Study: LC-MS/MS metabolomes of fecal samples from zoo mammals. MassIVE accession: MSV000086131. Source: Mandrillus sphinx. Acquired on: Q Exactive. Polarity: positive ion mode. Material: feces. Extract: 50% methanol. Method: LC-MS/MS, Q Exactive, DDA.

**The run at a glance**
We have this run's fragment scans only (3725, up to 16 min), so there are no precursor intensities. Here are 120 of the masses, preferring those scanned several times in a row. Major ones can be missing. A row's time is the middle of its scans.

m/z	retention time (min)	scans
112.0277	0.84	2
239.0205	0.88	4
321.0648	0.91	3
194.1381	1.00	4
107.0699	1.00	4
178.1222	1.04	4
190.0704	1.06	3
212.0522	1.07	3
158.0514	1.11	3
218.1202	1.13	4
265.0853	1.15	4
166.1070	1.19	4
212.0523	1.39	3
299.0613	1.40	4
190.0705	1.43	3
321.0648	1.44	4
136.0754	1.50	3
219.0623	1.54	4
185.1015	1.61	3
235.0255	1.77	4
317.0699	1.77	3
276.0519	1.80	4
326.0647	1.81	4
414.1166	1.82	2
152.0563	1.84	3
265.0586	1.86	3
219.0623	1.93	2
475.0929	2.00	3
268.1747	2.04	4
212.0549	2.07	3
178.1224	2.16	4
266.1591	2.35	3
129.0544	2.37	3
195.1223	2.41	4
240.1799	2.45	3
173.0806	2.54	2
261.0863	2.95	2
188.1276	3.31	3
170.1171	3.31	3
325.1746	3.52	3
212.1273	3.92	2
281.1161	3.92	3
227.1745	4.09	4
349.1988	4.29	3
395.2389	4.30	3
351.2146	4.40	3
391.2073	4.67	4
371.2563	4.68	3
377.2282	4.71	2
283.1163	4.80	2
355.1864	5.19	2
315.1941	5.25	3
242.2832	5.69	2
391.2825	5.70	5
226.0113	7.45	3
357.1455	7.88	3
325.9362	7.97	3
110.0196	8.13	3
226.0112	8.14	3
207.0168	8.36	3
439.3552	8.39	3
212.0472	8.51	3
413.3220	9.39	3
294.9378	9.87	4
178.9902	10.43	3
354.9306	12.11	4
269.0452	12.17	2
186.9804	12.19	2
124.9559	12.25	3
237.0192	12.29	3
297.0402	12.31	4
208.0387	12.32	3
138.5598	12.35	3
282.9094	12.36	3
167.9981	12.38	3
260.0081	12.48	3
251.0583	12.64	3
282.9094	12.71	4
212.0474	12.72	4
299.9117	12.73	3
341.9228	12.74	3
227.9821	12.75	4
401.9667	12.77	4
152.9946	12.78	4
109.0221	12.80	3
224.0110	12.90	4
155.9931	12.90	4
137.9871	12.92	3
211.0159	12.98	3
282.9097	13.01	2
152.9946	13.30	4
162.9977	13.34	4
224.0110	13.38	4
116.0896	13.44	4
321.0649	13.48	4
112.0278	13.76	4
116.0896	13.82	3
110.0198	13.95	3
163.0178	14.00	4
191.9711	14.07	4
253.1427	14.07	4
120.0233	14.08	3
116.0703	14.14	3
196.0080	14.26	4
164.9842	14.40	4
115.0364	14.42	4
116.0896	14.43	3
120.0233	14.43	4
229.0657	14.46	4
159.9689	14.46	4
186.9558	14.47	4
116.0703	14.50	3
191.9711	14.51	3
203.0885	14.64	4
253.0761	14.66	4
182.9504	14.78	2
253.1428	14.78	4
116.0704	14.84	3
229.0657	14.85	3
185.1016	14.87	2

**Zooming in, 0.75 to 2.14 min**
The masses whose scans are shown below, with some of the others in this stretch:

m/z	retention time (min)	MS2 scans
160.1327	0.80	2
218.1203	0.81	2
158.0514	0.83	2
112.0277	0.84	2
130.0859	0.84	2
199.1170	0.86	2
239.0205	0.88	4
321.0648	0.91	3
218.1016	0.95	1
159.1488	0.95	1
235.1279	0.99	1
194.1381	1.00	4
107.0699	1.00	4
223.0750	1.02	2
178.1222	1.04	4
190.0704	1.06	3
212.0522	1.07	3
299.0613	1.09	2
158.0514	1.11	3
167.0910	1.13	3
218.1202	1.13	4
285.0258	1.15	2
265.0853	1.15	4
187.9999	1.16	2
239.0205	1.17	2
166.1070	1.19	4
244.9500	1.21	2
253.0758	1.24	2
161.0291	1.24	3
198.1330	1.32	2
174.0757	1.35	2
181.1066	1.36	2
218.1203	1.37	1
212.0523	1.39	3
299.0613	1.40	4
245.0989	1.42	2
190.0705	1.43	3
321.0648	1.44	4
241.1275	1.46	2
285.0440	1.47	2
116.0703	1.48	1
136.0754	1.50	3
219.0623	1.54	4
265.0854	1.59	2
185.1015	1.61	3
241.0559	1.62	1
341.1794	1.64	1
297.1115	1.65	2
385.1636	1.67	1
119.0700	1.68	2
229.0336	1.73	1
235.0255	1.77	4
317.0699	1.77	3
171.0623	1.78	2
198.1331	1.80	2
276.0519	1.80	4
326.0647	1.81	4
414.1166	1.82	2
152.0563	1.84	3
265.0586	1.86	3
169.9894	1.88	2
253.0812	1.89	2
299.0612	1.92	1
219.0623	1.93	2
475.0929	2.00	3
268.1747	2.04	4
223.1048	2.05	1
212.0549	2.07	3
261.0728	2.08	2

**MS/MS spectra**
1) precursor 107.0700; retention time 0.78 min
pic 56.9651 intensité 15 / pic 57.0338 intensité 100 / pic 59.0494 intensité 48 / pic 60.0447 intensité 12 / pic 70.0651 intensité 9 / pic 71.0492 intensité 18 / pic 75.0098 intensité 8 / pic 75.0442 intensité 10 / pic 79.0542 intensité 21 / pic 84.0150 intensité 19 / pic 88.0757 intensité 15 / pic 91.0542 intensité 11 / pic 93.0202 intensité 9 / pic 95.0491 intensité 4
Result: C4H11O3+; most likely C4H10O3 as [M+H]+. No structure assigned. Likely class: Organooxygen compounds.
Possible structures for C4H10O3 [M+H]+ (probability):
1-Deoxy-threitol, CC(O)C(O)CO 44%
1,2,4-Butanetriol, OCCC(O)CO 7%
2-(hydroxymethyl)propane-1,3-diol, OCC(CO)CO 3%
not listed 46%
Annotated peaks:
57.0338 C3H5O+
59.0494 C3H7O+
71.0492 C4H7O+
75.0442 C3H7O2+

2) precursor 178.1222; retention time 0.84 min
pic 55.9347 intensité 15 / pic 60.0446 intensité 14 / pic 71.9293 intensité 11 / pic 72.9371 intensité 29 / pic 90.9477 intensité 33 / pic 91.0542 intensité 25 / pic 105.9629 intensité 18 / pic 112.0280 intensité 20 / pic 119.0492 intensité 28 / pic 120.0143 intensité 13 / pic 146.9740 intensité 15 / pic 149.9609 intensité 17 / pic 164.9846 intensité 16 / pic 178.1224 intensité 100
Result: Ion formula probably C11H16NO+. Much of the strong signal is not assigned to this ion.

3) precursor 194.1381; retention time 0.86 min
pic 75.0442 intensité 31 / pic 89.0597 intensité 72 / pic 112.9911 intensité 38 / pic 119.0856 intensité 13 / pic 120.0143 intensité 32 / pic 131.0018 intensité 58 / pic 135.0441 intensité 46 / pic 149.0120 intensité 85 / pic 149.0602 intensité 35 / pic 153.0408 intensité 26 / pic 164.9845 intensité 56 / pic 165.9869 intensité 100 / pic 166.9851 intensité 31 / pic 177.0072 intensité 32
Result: Ion formula probably C8H20NO4+. Much of the strong signal is not assigned to this ion.

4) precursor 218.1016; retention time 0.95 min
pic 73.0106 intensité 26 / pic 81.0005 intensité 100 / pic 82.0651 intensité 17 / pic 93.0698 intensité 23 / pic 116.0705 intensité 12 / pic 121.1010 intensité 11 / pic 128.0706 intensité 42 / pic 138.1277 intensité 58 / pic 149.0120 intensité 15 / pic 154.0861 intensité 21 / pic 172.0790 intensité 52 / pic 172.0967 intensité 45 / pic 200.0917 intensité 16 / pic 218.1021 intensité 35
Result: C9H16NO5+; most likely C9H15NO5 as [M+H]+. No structure assigned.

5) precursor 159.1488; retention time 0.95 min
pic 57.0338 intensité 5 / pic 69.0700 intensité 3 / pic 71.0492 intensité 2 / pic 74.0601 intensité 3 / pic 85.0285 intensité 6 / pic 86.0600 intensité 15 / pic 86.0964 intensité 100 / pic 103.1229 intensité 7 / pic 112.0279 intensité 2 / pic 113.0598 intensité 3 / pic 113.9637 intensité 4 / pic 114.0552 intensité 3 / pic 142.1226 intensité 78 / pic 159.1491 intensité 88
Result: Level 2: C3:0 Cadaverine | C8H18N2O | [M+H]+ | CCC(=O)NCCCCCN.
Annotated peaks:
57.0338 C3H5O+
69.0700 C5H9+
74.0601 C3H8NO+
86.0600 C4H8NO+ from *CNC(=O)CC
86.0964 C5H12N+ from *CCCCCN
103.1229 C5H15N2+ from *NCCCCCN
142.1226 C8H16NO+
159.1491 C8H19N2O+ precursor

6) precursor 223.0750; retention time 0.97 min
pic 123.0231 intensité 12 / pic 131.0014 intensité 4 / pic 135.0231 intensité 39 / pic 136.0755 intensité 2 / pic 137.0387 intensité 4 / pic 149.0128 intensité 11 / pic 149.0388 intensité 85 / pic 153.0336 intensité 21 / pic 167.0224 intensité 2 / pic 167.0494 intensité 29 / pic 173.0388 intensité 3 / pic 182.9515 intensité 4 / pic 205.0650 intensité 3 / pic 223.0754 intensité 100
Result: The ion is C10H16NaO2S+. This ion alone may not settle the call.
Annotated peaks:
123.0231 C5H8NaS+
135.0231 C6H8NaS+
137.0387 C6H10NaS+
149.0388 C7H10NaS+
153.0336 C6H10NaOS+
167.0494 C7H12NaOS+
223.0754 C10H16NaO2S+ precursor

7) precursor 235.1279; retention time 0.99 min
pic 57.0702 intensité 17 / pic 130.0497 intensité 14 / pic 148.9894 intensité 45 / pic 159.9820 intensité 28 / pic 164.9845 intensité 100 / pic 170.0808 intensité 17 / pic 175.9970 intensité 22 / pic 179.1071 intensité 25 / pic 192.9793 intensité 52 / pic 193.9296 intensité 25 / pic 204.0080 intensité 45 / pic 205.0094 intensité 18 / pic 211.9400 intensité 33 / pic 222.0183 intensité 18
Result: Ion formula probably C9H19N2O5+. This ion alone may not settle the call. Much of the strong signal is not assigned to this ion.

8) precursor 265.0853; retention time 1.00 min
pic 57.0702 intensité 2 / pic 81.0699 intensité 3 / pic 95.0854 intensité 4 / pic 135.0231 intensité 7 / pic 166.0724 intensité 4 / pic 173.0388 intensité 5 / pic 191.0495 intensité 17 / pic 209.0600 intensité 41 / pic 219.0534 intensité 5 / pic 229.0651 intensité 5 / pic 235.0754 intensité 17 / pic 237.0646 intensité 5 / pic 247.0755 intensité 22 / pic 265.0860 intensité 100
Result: Formula only (level 4): ion C17H13O3+; adduct uncertain.
Annotated peaks:
209.0600 C14H9O2+
229.0651 C17H9O+
235.0754 C16H11O2+
247.0755 C17H11O2+
265.0860 C17H13O3+ precursor

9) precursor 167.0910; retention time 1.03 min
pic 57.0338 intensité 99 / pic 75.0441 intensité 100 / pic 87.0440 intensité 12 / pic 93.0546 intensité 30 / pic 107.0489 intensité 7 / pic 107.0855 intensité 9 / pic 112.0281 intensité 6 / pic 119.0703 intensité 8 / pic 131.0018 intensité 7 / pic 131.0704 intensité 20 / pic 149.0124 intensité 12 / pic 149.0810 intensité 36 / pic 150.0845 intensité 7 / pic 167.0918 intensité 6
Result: C6H15O5+; most likely C6H14O5 as [M+H]+. No structure assigned.
Possible structures for C6H14O5 [M+H]+ (probability):
Diglycerol, OCC(O)COCC(O)CO 48%
not listed 52%
Annotated peaks:
57.0338 C3H5O+
75.0441 C3H7O2+
87.0440 C4H7O2+
93.0546 C3H9O3+
119.0703 C5H11O3+
131.0704 C6H11O3+
149.0810 C6H13O4+
167.0918 C6H15O5+ precursor

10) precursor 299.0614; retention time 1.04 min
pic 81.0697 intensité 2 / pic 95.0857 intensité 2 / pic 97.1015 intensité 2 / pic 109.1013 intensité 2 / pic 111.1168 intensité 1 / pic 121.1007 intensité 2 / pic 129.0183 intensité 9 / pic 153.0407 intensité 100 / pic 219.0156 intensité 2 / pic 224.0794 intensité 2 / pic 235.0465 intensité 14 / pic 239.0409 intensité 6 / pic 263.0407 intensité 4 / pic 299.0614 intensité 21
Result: C10H11N4O7+; most likely C10H10N4O7 as [M+H]+. No structure assigned.
Annotated peaks:
129.0183 C5H5O4+
153.0407 C5H5N4O2+
235.0465 C9H7N4O4+
239.0409 C8H7N4O5+
299.0614 C10H11N4O7+ precursor

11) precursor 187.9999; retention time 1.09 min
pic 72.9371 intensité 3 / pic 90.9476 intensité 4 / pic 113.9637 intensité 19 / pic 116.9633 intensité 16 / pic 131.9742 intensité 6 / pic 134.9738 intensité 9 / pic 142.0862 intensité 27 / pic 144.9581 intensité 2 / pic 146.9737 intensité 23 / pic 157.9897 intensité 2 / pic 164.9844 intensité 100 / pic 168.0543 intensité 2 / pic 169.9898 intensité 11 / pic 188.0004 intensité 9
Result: Reads as inorganic or metal-containing ion.

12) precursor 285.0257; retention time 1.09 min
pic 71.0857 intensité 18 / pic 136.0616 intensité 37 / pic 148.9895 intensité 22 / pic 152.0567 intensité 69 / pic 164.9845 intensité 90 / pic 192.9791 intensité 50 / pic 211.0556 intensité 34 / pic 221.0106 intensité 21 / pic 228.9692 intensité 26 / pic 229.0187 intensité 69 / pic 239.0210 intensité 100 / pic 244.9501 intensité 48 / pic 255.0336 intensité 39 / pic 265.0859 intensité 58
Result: Reads as iron adduct ion (FeC7H17O8+). This scan alone may not settle the call.

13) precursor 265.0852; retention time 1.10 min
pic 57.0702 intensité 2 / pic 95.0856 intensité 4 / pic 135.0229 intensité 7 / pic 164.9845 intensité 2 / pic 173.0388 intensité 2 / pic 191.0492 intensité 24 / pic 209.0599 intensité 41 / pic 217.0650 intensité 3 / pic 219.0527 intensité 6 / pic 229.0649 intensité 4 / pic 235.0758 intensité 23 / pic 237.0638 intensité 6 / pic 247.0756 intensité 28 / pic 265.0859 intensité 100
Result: Reads as calcium adduct ion (CaC12H16N3Na+). This scan alone may not settle the call.

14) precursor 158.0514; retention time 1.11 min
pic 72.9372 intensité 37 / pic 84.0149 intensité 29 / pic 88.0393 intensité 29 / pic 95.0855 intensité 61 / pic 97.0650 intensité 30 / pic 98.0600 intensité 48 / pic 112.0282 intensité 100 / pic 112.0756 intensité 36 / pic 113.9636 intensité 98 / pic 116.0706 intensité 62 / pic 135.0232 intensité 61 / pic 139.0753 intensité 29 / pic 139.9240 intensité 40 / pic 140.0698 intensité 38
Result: By mass alone: 112.0756 C6H10NO+, 98.0600 C5H8NO+, 97.0650 C6H9O+. Formula: undetermined. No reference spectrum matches.

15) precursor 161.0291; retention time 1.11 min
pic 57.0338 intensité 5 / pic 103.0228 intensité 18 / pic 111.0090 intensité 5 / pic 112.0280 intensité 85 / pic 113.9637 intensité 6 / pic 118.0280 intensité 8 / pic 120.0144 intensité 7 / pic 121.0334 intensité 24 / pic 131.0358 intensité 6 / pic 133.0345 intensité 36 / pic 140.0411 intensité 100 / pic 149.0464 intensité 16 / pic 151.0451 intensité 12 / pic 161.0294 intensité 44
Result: Reads as magnesium adduct ion (MgC5H8NO2Na+).

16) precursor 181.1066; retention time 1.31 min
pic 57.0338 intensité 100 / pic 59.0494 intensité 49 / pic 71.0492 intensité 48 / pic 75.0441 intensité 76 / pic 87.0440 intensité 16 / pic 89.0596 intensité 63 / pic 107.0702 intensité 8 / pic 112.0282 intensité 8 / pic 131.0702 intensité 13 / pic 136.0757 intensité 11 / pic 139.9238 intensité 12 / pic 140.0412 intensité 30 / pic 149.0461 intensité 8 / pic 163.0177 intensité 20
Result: C7H17O5+; most likely C7H16O5 as [M+H]+. No structure assigned.
Possible structures for C7H16O5 [M+H]+ (probability):
3-(2-hydroxy-3-methoxypropoxy)propane-1,2-diol, COCC(O)COCC(O)CO 12%
3-[(2S)-3-hydroxy-2-methoxypropoxy]propane-1,2-diol, COC(CO)COCC(O)CO 8%
COCC(CO)OC(CO)CO (in silico) 3%
not listed 77%
Annotated peaks:
57.0338 C3H5O+
59.0494 C3H7O+
71.0492 C4H7O+
75.0441 C3H7O2+
87.0440 C4H7O2+
89.0596 C4H9O2+
107.0702 C4H11O3+
131.0702 C6H11O3+

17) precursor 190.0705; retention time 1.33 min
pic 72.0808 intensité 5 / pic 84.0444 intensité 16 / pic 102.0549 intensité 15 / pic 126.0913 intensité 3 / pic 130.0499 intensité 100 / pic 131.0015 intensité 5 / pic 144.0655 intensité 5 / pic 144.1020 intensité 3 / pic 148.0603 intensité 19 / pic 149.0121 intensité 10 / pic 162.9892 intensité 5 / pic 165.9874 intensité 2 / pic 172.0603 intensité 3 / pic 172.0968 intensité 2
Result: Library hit: N-acetyl-dl-glutamic acid; C7H11NO5; [M+H]+; CC(O)=NC(CCC(=O)O)C(=O)O.
Annotated peaks:
84.0444 C4H6NO+
102.0549 C4H8NO2+
130.0499 C5H8NO3+ from *CC(N=C(C)O)C(=O)O
144.0655 C6H10NO3+
148.0603 C5H10NO4+
172.0603 C7H10NO4+

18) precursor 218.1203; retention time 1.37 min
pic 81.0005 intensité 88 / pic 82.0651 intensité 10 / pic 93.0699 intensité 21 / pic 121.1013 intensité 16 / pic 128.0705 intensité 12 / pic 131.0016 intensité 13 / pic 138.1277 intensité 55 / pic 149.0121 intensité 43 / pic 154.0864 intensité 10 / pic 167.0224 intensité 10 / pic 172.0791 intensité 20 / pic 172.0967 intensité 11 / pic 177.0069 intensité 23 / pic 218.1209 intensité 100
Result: C10H20NO2S+; most likely C10H19NO2S as [M+H]+. No structure assigned.
Possible structures for C10H19NO2S [M+H]+ (probability):
9-methylsulfonylnonanenitrile, CS(=O)(=O)CCCCCCCCC#N 46%
not listed 54%
Annotated peaks:
81.0005 CH5O2S+
82.0651 C5H8N+
93.0699 C7H9+
121.1013 C9H13+
128.0705 C6H10NO2+
138.1277 C9H16N+
154.0864 C8H12NO2+
172.0791 C8H14NOS+
218.1209 C10H20NO2S+ precursor

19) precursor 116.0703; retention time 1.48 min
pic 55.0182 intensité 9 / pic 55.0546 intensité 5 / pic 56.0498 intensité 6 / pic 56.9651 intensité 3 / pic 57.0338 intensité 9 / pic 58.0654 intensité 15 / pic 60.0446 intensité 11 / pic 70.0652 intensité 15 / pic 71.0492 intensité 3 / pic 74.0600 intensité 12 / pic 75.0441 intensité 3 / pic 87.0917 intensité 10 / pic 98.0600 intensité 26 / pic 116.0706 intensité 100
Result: The ion is C5H10NO2+.
Annotated peaks:
55.0182 C3H3O+
55.0546 C4H7+
56.0498 C3H6N+
57.0338 C3H5O+
58.0654 C3H8N+
60.0446 C2H6NO+
70.0652 C4H8N+
71.0492 C4H7O+
74.0600 C3H8NO+
75.0441 C3H7O2+
98.0600 C5H8NO+
116.0706 C5H10NO2+ precursor

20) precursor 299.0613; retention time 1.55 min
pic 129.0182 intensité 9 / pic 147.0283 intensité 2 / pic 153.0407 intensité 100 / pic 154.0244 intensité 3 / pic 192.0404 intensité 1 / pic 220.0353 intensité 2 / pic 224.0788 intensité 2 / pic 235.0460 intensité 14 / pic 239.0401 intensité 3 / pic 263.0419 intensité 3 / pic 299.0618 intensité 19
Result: C10H11N4O7+; most likely C10H10N4O7 as [M+H]+. No structure assigned.
Annotated peaks:
129.0182 C5H5O4+
153.0407 C5H5N4O2+
235.0460 C9H7N4O4+
299.0618 C10H11N4O7+ precursor

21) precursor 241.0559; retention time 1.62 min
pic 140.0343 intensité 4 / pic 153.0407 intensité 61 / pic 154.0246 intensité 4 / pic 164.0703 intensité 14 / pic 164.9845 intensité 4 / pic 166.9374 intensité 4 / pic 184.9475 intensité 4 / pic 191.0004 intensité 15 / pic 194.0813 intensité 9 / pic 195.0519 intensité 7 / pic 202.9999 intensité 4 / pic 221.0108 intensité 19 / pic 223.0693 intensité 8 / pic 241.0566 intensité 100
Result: Precursor loses CH2O2 to 195.0519. By mass alone: 140.0343 C6H6NO3+. Formula: undetermined. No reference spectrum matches.

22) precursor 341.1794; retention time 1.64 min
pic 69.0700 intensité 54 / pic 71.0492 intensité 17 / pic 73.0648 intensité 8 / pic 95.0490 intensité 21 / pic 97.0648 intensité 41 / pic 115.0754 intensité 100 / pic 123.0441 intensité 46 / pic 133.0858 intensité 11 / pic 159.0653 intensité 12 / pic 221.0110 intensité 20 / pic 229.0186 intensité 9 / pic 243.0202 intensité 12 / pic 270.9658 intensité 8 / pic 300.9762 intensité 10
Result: By mass alone: 159.0653 C7H11O4+, 133.0858 C6H13O3+, 123.0441 C7H7O2+, 115.0754 C6H11O2+, 97.0648 C6H9O+, 95.0490 C6H7O+, 73.0648 C4H9O+, 71.0492 C4H7O+, 69.0700 C5H9+. Formula: undetermined. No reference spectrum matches.

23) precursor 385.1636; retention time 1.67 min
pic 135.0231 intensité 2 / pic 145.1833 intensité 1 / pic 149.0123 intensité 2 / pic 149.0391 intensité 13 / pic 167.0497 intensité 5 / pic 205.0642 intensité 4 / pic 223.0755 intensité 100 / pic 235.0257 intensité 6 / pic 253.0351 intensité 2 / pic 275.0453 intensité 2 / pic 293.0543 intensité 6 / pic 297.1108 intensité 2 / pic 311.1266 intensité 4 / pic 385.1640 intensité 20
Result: Formula candidates: C22H25O6+, score 0.84. Under C22H25O6+: assigned ions: 311.1266 C19H19O4+, 223.0755 C15H11O2+, 205.0642 C15H9O+, 167.0497 C12H7O+. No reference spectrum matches.

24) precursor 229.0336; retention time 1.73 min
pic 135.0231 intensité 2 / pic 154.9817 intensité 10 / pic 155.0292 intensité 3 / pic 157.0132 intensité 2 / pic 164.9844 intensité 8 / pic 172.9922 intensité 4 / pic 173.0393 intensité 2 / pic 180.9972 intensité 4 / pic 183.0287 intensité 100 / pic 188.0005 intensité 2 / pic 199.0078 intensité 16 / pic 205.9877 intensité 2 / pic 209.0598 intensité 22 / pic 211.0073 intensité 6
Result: Precursor loses CH2O2 to 183.0287. Formula candidates: C9H9O7+, score 0.53. Top candidate: [M+H]+ of C9H8O7. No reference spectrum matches.

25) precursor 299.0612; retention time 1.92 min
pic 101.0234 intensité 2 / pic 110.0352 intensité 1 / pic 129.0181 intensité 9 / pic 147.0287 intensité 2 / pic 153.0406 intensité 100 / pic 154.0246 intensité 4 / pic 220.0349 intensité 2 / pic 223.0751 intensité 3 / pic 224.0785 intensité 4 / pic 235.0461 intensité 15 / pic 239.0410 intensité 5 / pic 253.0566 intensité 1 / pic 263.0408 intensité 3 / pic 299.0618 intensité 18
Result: C10H11N4O7+; most likely C10H10N4O7 as [M+H]+. No structure assigned.
Annotated peaks:
129.0181 C5H5O4+
153.0406 C5H5N4O2+
154.0246 C5H4N3O3+
235.0461 C9H7N4O4+
239.0410 C8H7N4O5+
299.0618 C10H11N4O7+ precursor

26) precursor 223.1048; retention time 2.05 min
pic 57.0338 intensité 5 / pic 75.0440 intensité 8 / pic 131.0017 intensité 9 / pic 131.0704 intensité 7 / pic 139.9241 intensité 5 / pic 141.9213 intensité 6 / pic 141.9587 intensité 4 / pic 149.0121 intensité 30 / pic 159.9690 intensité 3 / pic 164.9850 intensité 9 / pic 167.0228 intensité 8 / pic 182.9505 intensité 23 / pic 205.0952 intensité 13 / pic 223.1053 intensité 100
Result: Precursor loses H2O to 205.0952. By mass alone: 131.0704 C6H11O3+, 75.0440 C3H7O2+, 57.0338 C3H5O+. Formula: undetermined. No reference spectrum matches.

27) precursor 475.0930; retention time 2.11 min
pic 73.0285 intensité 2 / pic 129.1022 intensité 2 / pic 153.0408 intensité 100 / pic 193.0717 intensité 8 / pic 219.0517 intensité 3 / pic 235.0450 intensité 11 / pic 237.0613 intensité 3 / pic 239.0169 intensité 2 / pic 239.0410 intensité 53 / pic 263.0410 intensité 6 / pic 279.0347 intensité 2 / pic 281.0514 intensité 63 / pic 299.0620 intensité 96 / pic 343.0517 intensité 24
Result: Precursor loses C5H8O4 to 343.0517, C6H8O6 to 299.0620. Formula: undetermined. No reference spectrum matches.

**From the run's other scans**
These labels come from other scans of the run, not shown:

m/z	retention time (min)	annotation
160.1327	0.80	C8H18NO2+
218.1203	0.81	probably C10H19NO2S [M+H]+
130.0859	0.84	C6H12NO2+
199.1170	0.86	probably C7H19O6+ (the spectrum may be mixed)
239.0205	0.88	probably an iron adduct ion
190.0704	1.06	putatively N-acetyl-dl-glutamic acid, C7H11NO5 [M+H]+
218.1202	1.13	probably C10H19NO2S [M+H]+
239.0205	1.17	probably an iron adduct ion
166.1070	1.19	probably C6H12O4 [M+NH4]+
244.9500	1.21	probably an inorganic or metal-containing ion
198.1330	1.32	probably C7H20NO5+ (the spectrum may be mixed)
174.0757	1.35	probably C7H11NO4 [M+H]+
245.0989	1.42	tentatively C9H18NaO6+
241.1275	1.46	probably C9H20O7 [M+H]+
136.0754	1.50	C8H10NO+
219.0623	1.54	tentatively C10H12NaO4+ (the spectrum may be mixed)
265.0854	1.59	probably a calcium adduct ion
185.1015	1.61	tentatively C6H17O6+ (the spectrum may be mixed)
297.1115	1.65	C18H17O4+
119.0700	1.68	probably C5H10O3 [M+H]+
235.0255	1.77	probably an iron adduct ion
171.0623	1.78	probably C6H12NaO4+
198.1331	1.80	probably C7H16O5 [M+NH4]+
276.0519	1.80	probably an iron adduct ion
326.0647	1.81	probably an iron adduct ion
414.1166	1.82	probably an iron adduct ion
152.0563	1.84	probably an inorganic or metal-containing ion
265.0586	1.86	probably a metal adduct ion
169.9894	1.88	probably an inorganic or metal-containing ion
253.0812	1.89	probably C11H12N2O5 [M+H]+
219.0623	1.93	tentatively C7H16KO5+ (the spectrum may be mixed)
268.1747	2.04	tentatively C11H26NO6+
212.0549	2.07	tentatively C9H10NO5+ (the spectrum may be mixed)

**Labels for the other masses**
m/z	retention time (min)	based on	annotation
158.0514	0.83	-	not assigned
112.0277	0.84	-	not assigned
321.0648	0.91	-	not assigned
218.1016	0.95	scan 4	probably C9H15NO5 [M+H]+
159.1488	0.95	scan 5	putatively C3:0 Cadaverine, C8H18N2O [M+H]+
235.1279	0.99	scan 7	tentatively C9H19N2O5+ (the spectrum may be mixed)
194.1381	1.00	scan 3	tentatively C8H20NO4+ (the spectrum may be mixed)
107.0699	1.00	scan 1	probably C4H10O3 [M+H]+
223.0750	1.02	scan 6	probably C10H16NaO2S+
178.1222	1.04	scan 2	tentatively C11H16NO+ (the spectrum may be mixed)
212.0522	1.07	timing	probably [M+Na]+ of the molecule that gives 190.0704 (putatively N-acetyl-dl-glutamic acid)
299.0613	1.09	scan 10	probably C10H10N4O7 [M+H]+
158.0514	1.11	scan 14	not assigned
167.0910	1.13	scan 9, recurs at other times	probably C6H14O5 [M+H]+ (perhaps background, or a peak's tail)
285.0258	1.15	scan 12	probably an iron adduct ion
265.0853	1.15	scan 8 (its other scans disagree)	C17H13O3+
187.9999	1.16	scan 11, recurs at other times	probably an inorganic or metal-containing ion (perhaps background, or a peak's tail)
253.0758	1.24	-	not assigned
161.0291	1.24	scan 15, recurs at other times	probably a magnesium adduct ion (perhaps background, or a peak's tail)
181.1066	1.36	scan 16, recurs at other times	probably C7H16O5 [M+H]+ (perhaps background, or a peak's tail)
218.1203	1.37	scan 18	probably C10H19NO2S [M+H]+
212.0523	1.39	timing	probably [M+Na]+ of the molecule that gives 190.0705 (putatively N-acetyl-dl-glutamic acid)
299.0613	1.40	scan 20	probably C10H10N4O7 [M+H]+
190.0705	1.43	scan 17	putatively N-acetyl-dl-glutamic acid, C7H11NO5 [M+H]+
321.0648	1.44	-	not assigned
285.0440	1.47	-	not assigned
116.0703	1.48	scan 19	C5H10NO2+
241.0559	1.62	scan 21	not assigned
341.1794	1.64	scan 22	not assigned
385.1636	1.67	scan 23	not assigned
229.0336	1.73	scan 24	not assigned
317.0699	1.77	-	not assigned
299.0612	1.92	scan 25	probably C10H10N4O7 [M+H]+
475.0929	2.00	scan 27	not assigned
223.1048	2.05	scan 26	not assigned
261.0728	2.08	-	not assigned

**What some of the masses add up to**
- At 1.06 min, 2 masses probably come from one molecule, putatively N-acetyl-dl-glutamic acid (C7H11NO5): 190.0704 [M+H]+ and 212.0522 [M+Na]+.
- At 1.43 min, 2 masses probably come from one molecule, putatively N-acetyl-dl-glutamic acid (C7H11NO5): 190.0705 [M+H]+ and 212.0523 [M+Na]+.